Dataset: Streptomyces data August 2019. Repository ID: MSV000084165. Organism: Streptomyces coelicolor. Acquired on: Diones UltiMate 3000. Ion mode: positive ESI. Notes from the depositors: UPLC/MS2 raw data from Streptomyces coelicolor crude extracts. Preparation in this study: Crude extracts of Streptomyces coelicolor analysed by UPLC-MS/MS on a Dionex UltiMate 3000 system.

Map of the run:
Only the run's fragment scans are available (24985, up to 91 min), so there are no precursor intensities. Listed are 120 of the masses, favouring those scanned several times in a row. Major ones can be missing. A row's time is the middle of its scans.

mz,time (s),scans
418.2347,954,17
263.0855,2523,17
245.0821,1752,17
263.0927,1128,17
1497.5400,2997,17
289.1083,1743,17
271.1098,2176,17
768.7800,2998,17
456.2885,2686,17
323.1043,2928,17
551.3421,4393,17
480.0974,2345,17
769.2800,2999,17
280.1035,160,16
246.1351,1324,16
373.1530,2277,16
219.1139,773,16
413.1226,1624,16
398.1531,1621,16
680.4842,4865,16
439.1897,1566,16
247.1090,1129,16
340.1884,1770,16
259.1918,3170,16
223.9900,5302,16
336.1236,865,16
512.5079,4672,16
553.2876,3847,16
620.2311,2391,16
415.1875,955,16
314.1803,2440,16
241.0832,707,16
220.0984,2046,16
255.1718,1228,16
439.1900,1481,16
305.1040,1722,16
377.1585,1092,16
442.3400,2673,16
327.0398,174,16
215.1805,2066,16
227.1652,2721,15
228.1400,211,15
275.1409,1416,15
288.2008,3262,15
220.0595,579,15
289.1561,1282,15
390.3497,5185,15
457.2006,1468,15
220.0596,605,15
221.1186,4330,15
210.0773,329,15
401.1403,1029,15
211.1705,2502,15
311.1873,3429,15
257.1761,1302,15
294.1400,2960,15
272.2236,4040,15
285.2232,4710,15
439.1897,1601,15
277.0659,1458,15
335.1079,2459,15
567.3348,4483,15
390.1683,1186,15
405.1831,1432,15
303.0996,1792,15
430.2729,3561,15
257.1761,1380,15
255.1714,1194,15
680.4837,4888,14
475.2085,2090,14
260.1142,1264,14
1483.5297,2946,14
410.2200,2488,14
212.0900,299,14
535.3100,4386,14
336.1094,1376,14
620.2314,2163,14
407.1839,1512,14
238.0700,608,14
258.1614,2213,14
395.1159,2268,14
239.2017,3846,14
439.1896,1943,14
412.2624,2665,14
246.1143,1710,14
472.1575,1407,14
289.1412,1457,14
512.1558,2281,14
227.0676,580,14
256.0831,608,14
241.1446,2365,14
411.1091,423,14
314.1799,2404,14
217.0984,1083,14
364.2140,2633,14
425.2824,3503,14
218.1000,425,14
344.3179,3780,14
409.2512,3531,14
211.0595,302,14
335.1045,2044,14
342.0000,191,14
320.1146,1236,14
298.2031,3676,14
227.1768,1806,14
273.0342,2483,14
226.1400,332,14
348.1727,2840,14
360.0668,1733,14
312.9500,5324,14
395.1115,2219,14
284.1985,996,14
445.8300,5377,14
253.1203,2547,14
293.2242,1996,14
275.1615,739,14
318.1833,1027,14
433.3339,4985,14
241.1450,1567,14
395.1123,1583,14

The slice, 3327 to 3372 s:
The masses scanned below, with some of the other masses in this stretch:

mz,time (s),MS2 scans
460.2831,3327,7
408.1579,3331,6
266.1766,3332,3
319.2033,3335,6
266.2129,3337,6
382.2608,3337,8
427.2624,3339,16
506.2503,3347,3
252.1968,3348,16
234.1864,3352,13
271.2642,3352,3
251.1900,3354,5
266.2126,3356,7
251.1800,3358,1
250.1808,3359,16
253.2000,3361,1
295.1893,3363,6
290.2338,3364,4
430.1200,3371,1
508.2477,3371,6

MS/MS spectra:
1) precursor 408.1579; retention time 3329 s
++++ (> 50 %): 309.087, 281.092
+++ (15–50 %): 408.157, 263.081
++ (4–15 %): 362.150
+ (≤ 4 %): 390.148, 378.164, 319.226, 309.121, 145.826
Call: Likely formula C22H21N3O5 ([M+H]+, ion C22H22N3O5+).
Structure candidates for C22H21N3O5 [M+H]+, most likely first:
CC(C)C(NC(=O)c1cc2c([nH]c3ccccc32)c(-c2ccc(CO)o2)n1)C(=O)O (in silico) 23%
something else 77%
Assigned peaks:
408.157: C22H22N3O5+ (precursor)
362.150: C21H20N3O3+ (CH2O2 lost)
309.087: C17H13N2O4+ (C5H9NO lost)
281.092: C16H13N2O3+
263.081: C16H11N2O2+

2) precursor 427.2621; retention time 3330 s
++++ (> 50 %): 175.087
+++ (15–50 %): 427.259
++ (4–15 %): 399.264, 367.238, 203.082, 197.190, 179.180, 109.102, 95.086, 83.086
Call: Ion formula C25H35N2O4+; adduct and structure open. This scan alone may not settle the call.
Structure candidates for C25H34N2O4 [M+H]+, most likely first:
CCCCCCCCCCCC1=C(O)C(=O)C=C(Nc2ccc(NC(C)=O)cc2)C1=O 10%
something else 90%
Assigned peaks:
427.259: C25H35N2O4+ (precursor)
399.264: C24H35N2O3+ (CO lost)
367.238: C23H31N2O2+ (C2H4O2 lost)
203.082: C11H11N2O2+
197.190: C13H25O+
179.180: C13H23+
175.087: C10H11N2O+
109.102: C8H13+
95.086: C7H11+
83.086: C6H11+

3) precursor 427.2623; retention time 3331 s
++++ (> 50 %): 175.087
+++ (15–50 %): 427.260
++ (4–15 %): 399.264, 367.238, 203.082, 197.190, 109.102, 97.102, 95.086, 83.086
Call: Ion formula C25H35N2O4+; adduct and structure open. This scan alone may not settle the call.
Structure candidates for C25H34N2O4 [M+H]+, most likely first:
CCCCCCCCCCCC1=C(O)C(=O)C=C(Nc2ccc(NC(C)=O)cc2)C1=O 10%
something else 90%
Assigned peaks:
427.260: C25H35N2O4+ (precursor)
399.264: C24H35N2O3+ (CO lost)
367.238: C23H31N2O2+ (C2H4O2 lost)
203.082: C11H11N2O2+
197.190: C13H25O+
175.087: C10H11N2O+
109.102: C8H13+
97.102: C7H13+
95.086: C7H11+
83.086: C6H11+

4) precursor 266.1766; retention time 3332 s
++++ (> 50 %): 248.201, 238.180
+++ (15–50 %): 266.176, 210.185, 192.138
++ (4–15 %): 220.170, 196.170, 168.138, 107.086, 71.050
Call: Ion formula C15H24NO3+; adduct and structure open.
Assigned peaks:
266.176: C15H24NO3+ (precursor)
238.180: C14H24NO2+ (CO lost)
220.170: C14H22NO+ (CH2O2 lost)
210.185: C13H24NO+ (C2O2 lost)
196.170: C12H22NO+ (C3H2O2 lost)
192.138: C12H18NO+ (C3H6O2 lost)
168.138: C10H18NO+ (C5H6O2 lost)
107.086: C8H11+
71.050: C4H7O+

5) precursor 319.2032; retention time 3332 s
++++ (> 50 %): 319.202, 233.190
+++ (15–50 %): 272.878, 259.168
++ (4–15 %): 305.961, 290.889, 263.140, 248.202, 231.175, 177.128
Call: Ion formula probably C18H27N2O3+. The call may need more than this one scan.

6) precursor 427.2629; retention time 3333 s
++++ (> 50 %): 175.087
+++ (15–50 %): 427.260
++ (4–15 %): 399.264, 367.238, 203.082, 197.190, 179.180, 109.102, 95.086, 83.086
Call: Ion formula probably C25H35N2O4+. This scan alone may not settle the call.
Assigned peaks:
427.260: C25H35N2O4+ (precursor)
399.264: C24H35N2O3+ (CO lost)
367.238: C23H31N2O2+ (C2H4O2 lost)
203.082: C11H11N2O2+
197.190: C13H25O+
179.180: C13H23+
175.087: C10H11N2O+
109.102: C8H13+
95.086: C7H11+
83.086: C6H11+

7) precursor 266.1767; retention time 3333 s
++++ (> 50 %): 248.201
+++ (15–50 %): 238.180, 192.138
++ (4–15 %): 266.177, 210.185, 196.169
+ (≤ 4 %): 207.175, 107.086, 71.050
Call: Ion formula C15H24NO3+; adduct and structure open.

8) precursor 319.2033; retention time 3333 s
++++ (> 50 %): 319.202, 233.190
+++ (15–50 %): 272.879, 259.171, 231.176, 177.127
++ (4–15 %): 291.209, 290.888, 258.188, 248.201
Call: Ion formula probably C18H27N2O3+.
Structure candidates for C18H26N2O3 [M+H]+, most likely first:
CC(C)(C)c1cc(C2(C)NC(=O)NC2=O)cc(C(C)(C)C)c1O 18%
something else 82%
Assigned peaks:
319.202: C18H27N2O3+ (precursor)
291.209: C17H27N2O2+ (CO lost)
259.171: C17H23O2+ (CH4N2O lost)
248.201: C16H26NO+ (C2HNO2 lost)
233.190: C16H25O+ (C2H2N2O2 lost)
231.176: C16H23O+ (C2H4N2O2 lost)
177.127: C12H17O+

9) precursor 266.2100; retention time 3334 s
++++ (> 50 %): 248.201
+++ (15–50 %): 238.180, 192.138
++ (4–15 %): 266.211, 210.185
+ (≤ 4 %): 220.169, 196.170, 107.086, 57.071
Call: Likely formula C16H27NO2 ([M+H]+, ion C16H28NO2+).
Assigned peaks:
266.211: C16H28NO2+ (precursor)
248.201: C16H26NO+ (H2O lost)
238.180: C14H24NO2+ (C2H4 lost)
210.185: C13H24NO+ (C3H4O lost)
192.138: C12H18NO+ (C4H10O lost)

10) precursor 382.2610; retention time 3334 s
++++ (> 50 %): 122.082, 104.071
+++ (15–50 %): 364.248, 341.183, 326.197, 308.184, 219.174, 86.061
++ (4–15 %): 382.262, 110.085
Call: Likely formula C21H35NO5 ([M+H]+, ion C21H36NO5+). Likely class: Benzene and substituted derivatives.
Structure candidates for C21H35NO5 [M+H]+, most likely first:
CC(C)(C)c1cc(CCC(=O)NC(CO)(CO)CO)cc(C(C)(C)C)c1O (in silico) 20%
CC(C)(C)c1cc(CCC(=O)OCC(N)(CO)CO)cc(C(C)(C)C)c1O (in silico) 4%
something else 76%
Assigned peaks:
382.262: C21H36NO5+ (precursor)
364.248: C21H34NO4+ (H2O lost)
326.197: C17H28NO5+ (C4H8 lost)
219.174: C15H23O+
122.082: C4H12NO3+
104.071: C4H10NO2+
86.061: C4H8NO+

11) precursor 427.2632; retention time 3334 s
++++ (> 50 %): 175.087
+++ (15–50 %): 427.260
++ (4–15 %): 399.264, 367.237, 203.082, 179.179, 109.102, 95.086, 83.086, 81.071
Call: Ion formula probably C25H35N2O4+. This scan alone may not settle the call.
Assigned peaks:
427.260: C25H35N2O4+ (precursor)
399.264: C24H35N2O3+ (CO lost)
367.237: C23H31N2O2+ (C2H4O2 lost)
203.082: C11H11N2O2+
179.179: C13H23+
175.087: C10H11N2O+
109.102: C8H13+
95.086: C7H11+
83.086: C6H11+
81.071: C6H9+

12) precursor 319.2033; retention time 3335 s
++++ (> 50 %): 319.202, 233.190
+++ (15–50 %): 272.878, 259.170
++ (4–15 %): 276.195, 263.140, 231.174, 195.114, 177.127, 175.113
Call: Ion formula probably C18H27N2O3+.
Structure candidates for C18H26N2O3 [M+H]+, most likely first:
CC(C)(C)c1cc(C2(C)NC(=O)NC2=O)cc(C(C)(C)C)c1O 18%
something else 82%
Assigned peaks:
319.202: C18H27N2O3+ (precursor)
276.195: C17H26NO2+ (HNCO lost)
263.140: C14H19N2O3+ (C4H8 lost)
259.170: C17H23O2+ (CH4N2O lost)
233.190: C16H25O+ (C2H2N2O2 lost)
231.174: C16H23O+ (C2H4N2O2 lost)
195.114: C10H15N2O2+
177.127: C12H17O+
175.113: C12H15O+

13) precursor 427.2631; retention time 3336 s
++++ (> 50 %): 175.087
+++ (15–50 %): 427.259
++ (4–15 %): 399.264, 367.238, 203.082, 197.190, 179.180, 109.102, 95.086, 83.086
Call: Ion formula probably C25H35N2O4+. This scan alone may not settle the call.
Assigned peaks:
427.259: C25H35N2O4+ (precursor)
399.264: C24H35N2O3+ (CO lost)
367.238: C23H31N2O2+ (C2H4O2 lost)
203.082: C11H11N2O2+
197.190: C13H25O+
179.180: C13H23+
175.087: C10H11N2O+
109.102: C8H13+
95.086: C7H11+
83.086: C6H11+

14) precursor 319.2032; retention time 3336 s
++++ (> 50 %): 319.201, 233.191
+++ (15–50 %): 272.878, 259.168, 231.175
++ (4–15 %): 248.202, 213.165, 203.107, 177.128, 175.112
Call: Ion formula probably C18H27N2O3+.
Structure candidates for C18H26N2O3 [M+H]+, most likely first:
CC(C)(C)c1cc(C2(C)NC(=O)NC2=O)cc(C(C)(C)C)c1O 18%
something else 82%
Assigned peaks:
319.201: C18H27N2O3+ (precursor)
248.202: C16H26NO+ (C2HNO2 lost)
233.191: C16H25O+ (C2H2N2O2 lost)
231.175: C16H23O+ (C2H4N2O2 lost)
213.165: C16H21+
203.107: C13H15O2+
177.128: C12H17O+
175.112: C12H15O+

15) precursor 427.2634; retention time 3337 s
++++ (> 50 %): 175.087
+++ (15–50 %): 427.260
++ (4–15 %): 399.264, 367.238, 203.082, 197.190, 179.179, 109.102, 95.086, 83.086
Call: Ion formula probably C25H35N2O4+. This scan alone may not settle the call.
Assigned peaks:
427.260: C25H35N2O4+ (precursor)
399.264: C24H35N2O3+ (CO lost)
367.238: C23H31N2O2+ (C2H4O2 lost)
203.082: C11H11N2O2+
197.190: C13H25O+
179.179: C13H23+
175.087: C10H11N2O+
109.102: C8H13+
95.086: C7H11+
83.086: C6H11+

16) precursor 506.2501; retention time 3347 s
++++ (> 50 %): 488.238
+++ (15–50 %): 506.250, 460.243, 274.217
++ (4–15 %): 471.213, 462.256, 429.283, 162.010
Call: Mass differences fit H2O to 488.238, H2O + NH3 to 471.213, CH2O2 to 460.243. Ranked ion formulas (unconfirmed): C29H36N3O3S+, score 0.74. The first would be C29H35N3O3S as [M+H]+. Under C29H36N3O3S+: assigned product ions: 488.238 C29H34N3O2S+, 471.213 C29H31N2O2S+, 462.256 C28H36N3OS+, 460.243 C28H34N3OS+, 274.217 C18H28NO+. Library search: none.

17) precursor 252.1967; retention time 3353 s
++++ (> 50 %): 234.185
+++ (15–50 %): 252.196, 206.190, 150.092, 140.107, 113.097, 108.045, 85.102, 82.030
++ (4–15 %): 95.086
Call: Ion formula C15H26NO2+; adduct and structure open.
Assigned peaks:
252.196: C15H26NO2+ (precursor)
234.185: C15H24NO+ (H2O lost)
206.190: C14H24N+ (CH2O2 lost)
150.092: C9H12NO+
140.107: C8H14NO+
113.097: C7H13O+
108.045: C6H6NO+
95.086: C7H11+
85.102: C6H13+
82.030: C4H4NO+

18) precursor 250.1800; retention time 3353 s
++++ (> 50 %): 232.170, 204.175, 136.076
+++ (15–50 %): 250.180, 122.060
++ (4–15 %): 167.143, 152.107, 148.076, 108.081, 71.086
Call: Likely formula C15H23NO2 ([M+H]+, ion C15H24NO2+).
Assigned peaks:
250.180: C15H24NO2+ (precursor)
232.170: C15H22NO+ (H2O lost)
204.175: C14H22N+ (CH2O2 lost)
167.143: C11H19O+ (C4H5NO lost)
152.107: C9H14NO+ (C6H10O lost)
148.076: C9H10NO+
136.076: C8H10NO+
122.060: C7H8NO+
108.081: C7H10N+
71.086: C5H11+

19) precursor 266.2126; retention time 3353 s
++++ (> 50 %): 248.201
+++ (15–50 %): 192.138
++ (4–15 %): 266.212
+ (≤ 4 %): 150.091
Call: Likely formula C16H27NO2 ([M+H]+, ion C16H28NO2+).
Assigned peaks:
266.212: C16H28NO2+ (precursor)
248.201: C16H26NO+ (H2O lost)
192.138: C12H18NO+ (C4H10O lost)

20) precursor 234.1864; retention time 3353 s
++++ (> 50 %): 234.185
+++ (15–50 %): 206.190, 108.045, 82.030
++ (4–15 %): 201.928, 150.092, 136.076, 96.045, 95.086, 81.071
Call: Ion formula C15H24NO+; adduct and structure open.
Assigned peaks:
234.185: C15H24NO+ (precursor)
206.190: C14H24N+ (CO lost)
150.092: C9H12NO+ (C6H12 lost)
136.076: C8H10NO+ (C7H14 lost)
108.045: C6H6NO+
96.045: C5H6NO+
95.086: C7H11+
82.030: C4H4NO+
81.071: C6H9+

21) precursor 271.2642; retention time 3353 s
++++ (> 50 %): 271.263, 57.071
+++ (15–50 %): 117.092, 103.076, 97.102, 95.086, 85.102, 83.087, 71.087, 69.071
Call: Likely formula C17H34O2 ([M+H]+, ion C17H35O2+). Likely class: Fatty Acyls.
Structure candidates for C17H34O2 [M+H]+, most likely first:
Methyl hexadecanoate, CCCCCCCCCCCCCCCC(=O)OC 38%
something else 62%
Assigned peaks:
271.263: C17H35O2+ (precursor)
117.092: C6H13O2+
103.076: C5H11O2+
97.102: C7H13+
95.086: C7H11+
85.102: C6H13+
83.087: C6H11+
71.087: C5H11+
69.071: C5H9+
57.071: C4H9+

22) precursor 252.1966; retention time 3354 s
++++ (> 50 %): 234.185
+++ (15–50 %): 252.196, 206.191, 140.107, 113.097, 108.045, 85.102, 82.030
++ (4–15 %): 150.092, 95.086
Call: Ion formula C15H26NO2+; adduct and structure open.
Assigned peaks:
252.196: C15H26NO2+ (precursor)
234.185: C15H24NO+ (H2O lost)
206.191: C14H24N+ (CH2O2 lost)
150.092: C9H12NO+
140.107: C8H14NO+
113.097: C7H13O+
108.045: C6H6NO+
95.086: C7H11+
85.102: C6H13+
82.030: C4H4NO+

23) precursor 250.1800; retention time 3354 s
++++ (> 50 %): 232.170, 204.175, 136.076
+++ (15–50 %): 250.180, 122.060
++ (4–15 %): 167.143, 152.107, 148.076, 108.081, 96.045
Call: Ion formula C15H24NO2+; adduct and structure open.
Assigned peaks:
250.180: C15H24NO2+ (precursor)
232.170: C15H22NO+ (H2O lost)
204.175: C14H22N+ (CH2O2 lost)
167.143: C11H19O+ (C4H5NO lost)
152.107: C9H14NO+ (C6H10O lost)
148.076: C9H10NO+
136.076: C8H10NO+
122.060: C7H8NO+
108.081: C7H10N+
96.045: C5H6NO+

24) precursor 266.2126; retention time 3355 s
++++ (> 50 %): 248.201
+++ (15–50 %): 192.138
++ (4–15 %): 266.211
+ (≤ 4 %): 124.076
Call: Likely formula C16H27NO2 ([M+H]+, ion C16H28NO2+).
Assigned peaks:
266.211: C16H28NO2+ (precursor)
248.201: C16H26NO+ (H2O lost)
192.138: C12H18NO+ (C4H10O lost)

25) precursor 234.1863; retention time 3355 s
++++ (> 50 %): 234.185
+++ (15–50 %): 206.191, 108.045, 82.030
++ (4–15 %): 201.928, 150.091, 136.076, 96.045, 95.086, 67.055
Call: Ion formula C15H24NO+; adduct and structure open.
Assigned peaks:
234.185: C15H24NO+ (precursor)
206.191: C14H24N+ (CO lost)
150.091: C9H12NO+ (C6H12 lost)
136.076: C8H10NO+ (C7H14 lost)
108.045: C6H6NO+
96.045: C5H6NO+
95.086: C7H11+
82.030: C4H4NO+
67.055: C5H7+

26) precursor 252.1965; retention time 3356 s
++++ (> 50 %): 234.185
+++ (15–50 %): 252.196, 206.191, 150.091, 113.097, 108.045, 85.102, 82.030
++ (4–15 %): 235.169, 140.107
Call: Ion formula C15H26NO2+; adduct and structure open.
Assigned peaks:
252.196: C15H26NO2+ (precursor)
235.169: C15H23O2+ (NH3 lost)
234.185: C15H24NO+ (H2O lost)
206.191: C14H24N+ (CH2O2 lost)
150.091: C9H12NO+
140.107: C8H14NO+
113.097: C7H13O+
108.045: C6H6NO+
85.102: C6H13+
82.030: C4H4NO+

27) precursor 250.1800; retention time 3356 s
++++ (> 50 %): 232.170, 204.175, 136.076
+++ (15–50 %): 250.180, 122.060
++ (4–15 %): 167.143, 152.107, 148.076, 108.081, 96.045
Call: Likely formula C15H23NO2 ([M+H]+, ion C15H24NO2+).
Assigned peaks:
250.180: C15H24NO2+ (precursor)
232.170: C15H22NO+ (H2O lost)
204.175: C14H22N+ (CH2O2 lost)
167.143: C11H19O+ (C4H5NO lost)
152.107: C9H14NO+ (C6H10O lost)
148.076: C9H10NO+
136.076: C8H10NO+
122.060: C7H8NO+
108.081: C7H10N+
96.045: C5H6NO+

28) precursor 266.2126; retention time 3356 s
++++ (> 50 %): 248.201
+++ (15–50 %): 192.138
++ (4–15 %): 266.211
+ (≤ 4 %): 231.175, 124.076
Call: Likely formula C16H27NO2 ([M+H]+, ion C16H28NO2+).
Assigned peaks:
266.211: C16H28NO2+ (precursor)
248.201: C16H26NO+ (H2O lost)
192.138: C12H18NO+ (C4H10O lost)

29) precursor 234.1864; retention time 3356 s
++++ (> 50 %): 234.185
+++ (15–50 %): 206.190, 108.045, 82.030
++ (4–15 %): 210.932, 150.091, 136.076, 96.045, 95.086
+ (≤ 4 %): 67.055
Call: Ion formula C15H24NO+; adduct and structure open.
Assigned peaks:
234.185: C15H24NO+ (precursor)
206.190: C14H24N+ (CO lost)
150.091: C9H12NO+ (C6H12 lost)
136.076: C8H10NO+ (C7H14 lost)
108.045: C6H6NO+
96.045: C5H6NO+
95.086: C7H11+
82.030: C4H4NO+
67.055: C5H7+

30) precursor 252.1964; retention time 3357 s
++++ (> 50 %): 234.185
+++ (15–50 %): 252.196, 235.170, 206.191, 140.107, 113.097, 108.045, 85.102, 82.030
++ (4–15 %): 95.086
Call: Ion formula C15H26NO2+; adduct and structure open.
Assigned peaks:
252.196: C15H26NO2+ (precursor)
235.170: C15H23O2+ (NH3 lost)
234.185: C15H24NO+ (H2O lost)
206.191: C14H24N+ (CH2O2 lost)
140.107: C8H14NO+
113.097: C7H13O+
108.045: C6H6NO+
95.086: C7H11+
85.102: C6H13+
82.030: C4H4NO+

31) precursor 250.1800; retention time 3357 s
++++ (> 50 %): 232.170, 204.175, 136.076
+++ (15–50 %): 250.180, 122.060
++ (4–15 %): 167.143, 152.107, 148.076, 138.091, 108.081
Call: Ion formula C15H24NO2+; adduct and structure open.
Assigned peaks:
250.180: C15H24NO2+ (precursor)
232.170: C15H22NO+ (H2O lost)
204.175: C14H22N+ (CH2O2 lost)
167.143: C11H19O+ (C4H5NO lost)
152.107: C9H14NO+ (C6H10O lost)
148.076: C9H10NO+
138.091: C8H12NO+
136.076: C8H10NO+
122.060: C7H8NO+
108.081: C7H10N+

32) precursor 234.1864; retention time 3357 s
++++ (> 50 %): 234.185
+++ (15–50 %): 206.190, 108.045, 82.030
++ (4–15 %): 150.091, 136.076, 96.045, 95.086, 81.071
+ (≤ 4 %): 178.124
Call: Ion formula C15H24NO+; adduct and structure open.
Assigned peaks:
234.185: C15H24NO+ (precursor)
206.190: C14H24N+ (CO lost)
178.124: C11H16NO+ (C4H8 lost)
150.091: C9H12NO+ (C6H12 lost)
136.076: C8H10NO+ (C7H14 lost)
108.045: C6H6NO+
96.045: C5H6NO+
95.086: C7H11+
82.030: C4H4NO+
81.071: C6H9+

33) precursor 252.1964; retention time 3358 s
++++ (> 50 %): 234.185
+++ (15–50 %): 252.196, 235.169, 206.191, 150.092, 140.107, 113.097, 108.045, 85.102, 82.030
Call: Ion formula C15H26NO2+; adduct and structure open.
Assigned peaks:
252.196: C15H26NO2+ (precursor)
235.169: C15H23O2+ (NH3 lost)
234.185: C15H24NO+ (H2O lost)
206.191: C14H24N+ (CH2O2 lost)
150.092: C9H12NO+
140.107: C8H14NO+
113.097: C7H13O+
108.045: C6H6NO+
85.102: C6H13+
82.030: C4H4NO+

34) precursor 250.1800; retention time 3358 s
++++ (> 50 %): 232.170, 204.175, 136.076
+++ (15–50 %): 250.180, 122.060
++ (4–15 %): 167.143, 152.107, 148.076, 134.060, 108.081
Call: Ion formula C15H24NO2+; adduct and structure open.
Assigned peaks:
250.180: C15H24NO2+ (precursor)
232.170: C15H22NO+ (H2O lost)
204.175: C14H22N+ (CH2O2 lost)
167.143: C11H19O+ (C4H5NO lost)
152.107: C9H14NO+ (C6H10O lost)
148.076: C9H10NO+
136.076: C8H10NO+
134.060: C8H8NO+
122.060: C7H8NO+
108.081: C7H10N+

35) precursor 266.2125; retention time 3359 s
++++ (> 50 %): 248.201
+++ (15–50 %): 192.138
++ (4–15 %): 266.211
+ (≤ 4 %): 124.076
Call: Likely formula C16H27NO2 ([M+H]+, ion C16H28NO2+).
Assigned peaks:
266.211: C16H28NO2+ (precursor)
248.201: C16H26NO+ (H2O lost)
192.138: C12H18NO+ (C4H10O lost)

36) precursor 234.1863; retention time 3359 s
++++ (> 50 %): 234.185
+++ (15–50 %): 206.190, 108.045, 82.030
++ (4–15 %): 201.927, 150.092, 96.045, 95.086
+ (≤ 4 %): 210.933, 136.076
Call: Ion formula C15H24NO+; adduct and structure open.
Assigned peaks:
234.185: C15H24NO+ (precursor)
206.190: C14H24N+ (CO lost)
150.092: C9H12NO+ (C6H12 lost)
136.076: C8H10NO+ (C7H14 lost)
108.045: C6H6NO+
96.045: C5H6NO+
95.086: C7H11+
82.030: C4H4NO+

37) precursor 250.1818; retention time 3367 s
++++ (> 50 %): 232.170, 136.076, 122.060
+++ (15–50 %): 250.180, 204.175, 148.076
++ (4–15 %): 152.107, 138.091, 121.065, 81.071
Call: Ion formula C15H24NO2+; adduct and structure open.
Assigned peaks:
250.180: C15H24NO2+ (precursor)
232.170: C15H22NO+ (H2O lost)
204.175: C14H22N+ (CH2O2 lost)
152.107: C9H14NO+ (C6H10O lost)
148.076: C9H10NO+
138.091: C8H12NO+
136.076: C8H10NO+
122.060: C7H8NO+
121.065: C8H9O+
81.071: C6H9+

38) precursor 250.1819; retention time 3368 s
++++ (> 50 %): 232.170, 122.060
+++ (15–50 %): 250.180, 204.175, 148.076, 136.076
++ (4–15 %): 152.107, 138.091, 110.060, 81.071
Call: Ion formula C15H24NO2+; adduct and structure open.
Assigned peaks:
250.180: C15H24NO2+ (precursor)
232.170: C15H22NO+ (H2O lost)
204.175: C14H22N+ (CH2O2 lost)
152.107: C9H14NO+ (C6H10O lost)
148.076: C9H10NO+
138.091: C8H12NO+
136.076: C8H10NO+
122.060: C7H8NO+
110.060: C6H8NO+
81.071: C6H9+

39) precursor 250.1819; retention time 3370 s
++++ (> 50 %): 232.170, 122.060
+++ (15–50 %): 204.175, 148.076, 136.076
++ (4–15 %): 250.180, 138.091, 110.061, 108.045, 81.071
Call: Ion formula C15H24NO2+; adduct and structure open.
Assigned peaks:
250.180: C15H24NO2+ (precursor)
232.170: C15H22NO+ (H2O lost)
204.175: C14H22N+ (CH2O2 lost)
148.076: C9H10NO+
138.091: C8H12NO+
136.076: C8H10NO+
122.060: C7H8NO+
110.061: C6H8NO+
108.045: C6H6NO+
81.071: C6H9+

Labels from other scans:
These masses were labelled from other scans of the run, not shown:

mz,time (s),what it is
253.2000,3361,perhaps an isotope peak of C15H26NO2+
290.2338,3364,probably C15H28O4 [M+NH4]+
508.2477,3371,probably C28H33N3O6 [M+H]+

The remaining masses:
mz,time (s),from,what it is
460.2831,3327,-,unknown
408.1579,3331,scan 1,probably C22H21N3O5 [M+H]+
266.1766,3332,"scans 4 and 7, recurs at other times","C15H24NO3+ (perhaps background, or a peak's tail)"
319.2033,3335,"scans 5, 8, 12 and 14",tentatively C18H27N2O3+
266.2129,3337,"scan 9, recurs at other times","probably C16H27NO2 [M+H]+ (perhaps background, or a peak's tail)"
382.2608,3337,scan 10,probably C21H35NO5 [M+H]+
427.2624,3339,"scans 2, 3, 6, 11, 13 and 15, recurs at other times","probably C25H35N2O4+ (perhaps background, or a peak's tail)"
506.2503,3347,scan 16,unknown
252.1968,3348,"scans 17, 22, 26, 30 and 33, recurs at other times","C15H26NO2+ (perhaps background, or a peak's tail)"
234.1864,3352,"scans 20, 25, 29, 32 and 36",C15H24NO+
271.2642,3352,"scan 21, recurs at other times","probably C17H34O2 [M+H]+ (perhaps background, or a peak's tail)"
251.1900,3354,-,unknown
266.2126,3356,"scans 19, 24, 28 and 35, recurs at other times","probably C16H27NO2 [M+H]+ (perhaps background, or a peak's tail)"
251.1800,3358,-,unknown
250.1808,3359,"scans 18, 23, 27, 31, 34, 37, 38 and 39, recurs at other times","probably C15H23NO2 [M+H]+ (perhaps background, or a peak's tail)"
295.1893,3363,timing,probably [M+Na]+ of the molecule that gives 290.2338 (C15H28O4)
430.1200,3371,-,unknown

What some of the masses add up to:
- At 3364 s, 2 masses probably come from one molecule, C15H28O4: 290.2338 [M+NH4]+ and 295.1893 [M+Na]+.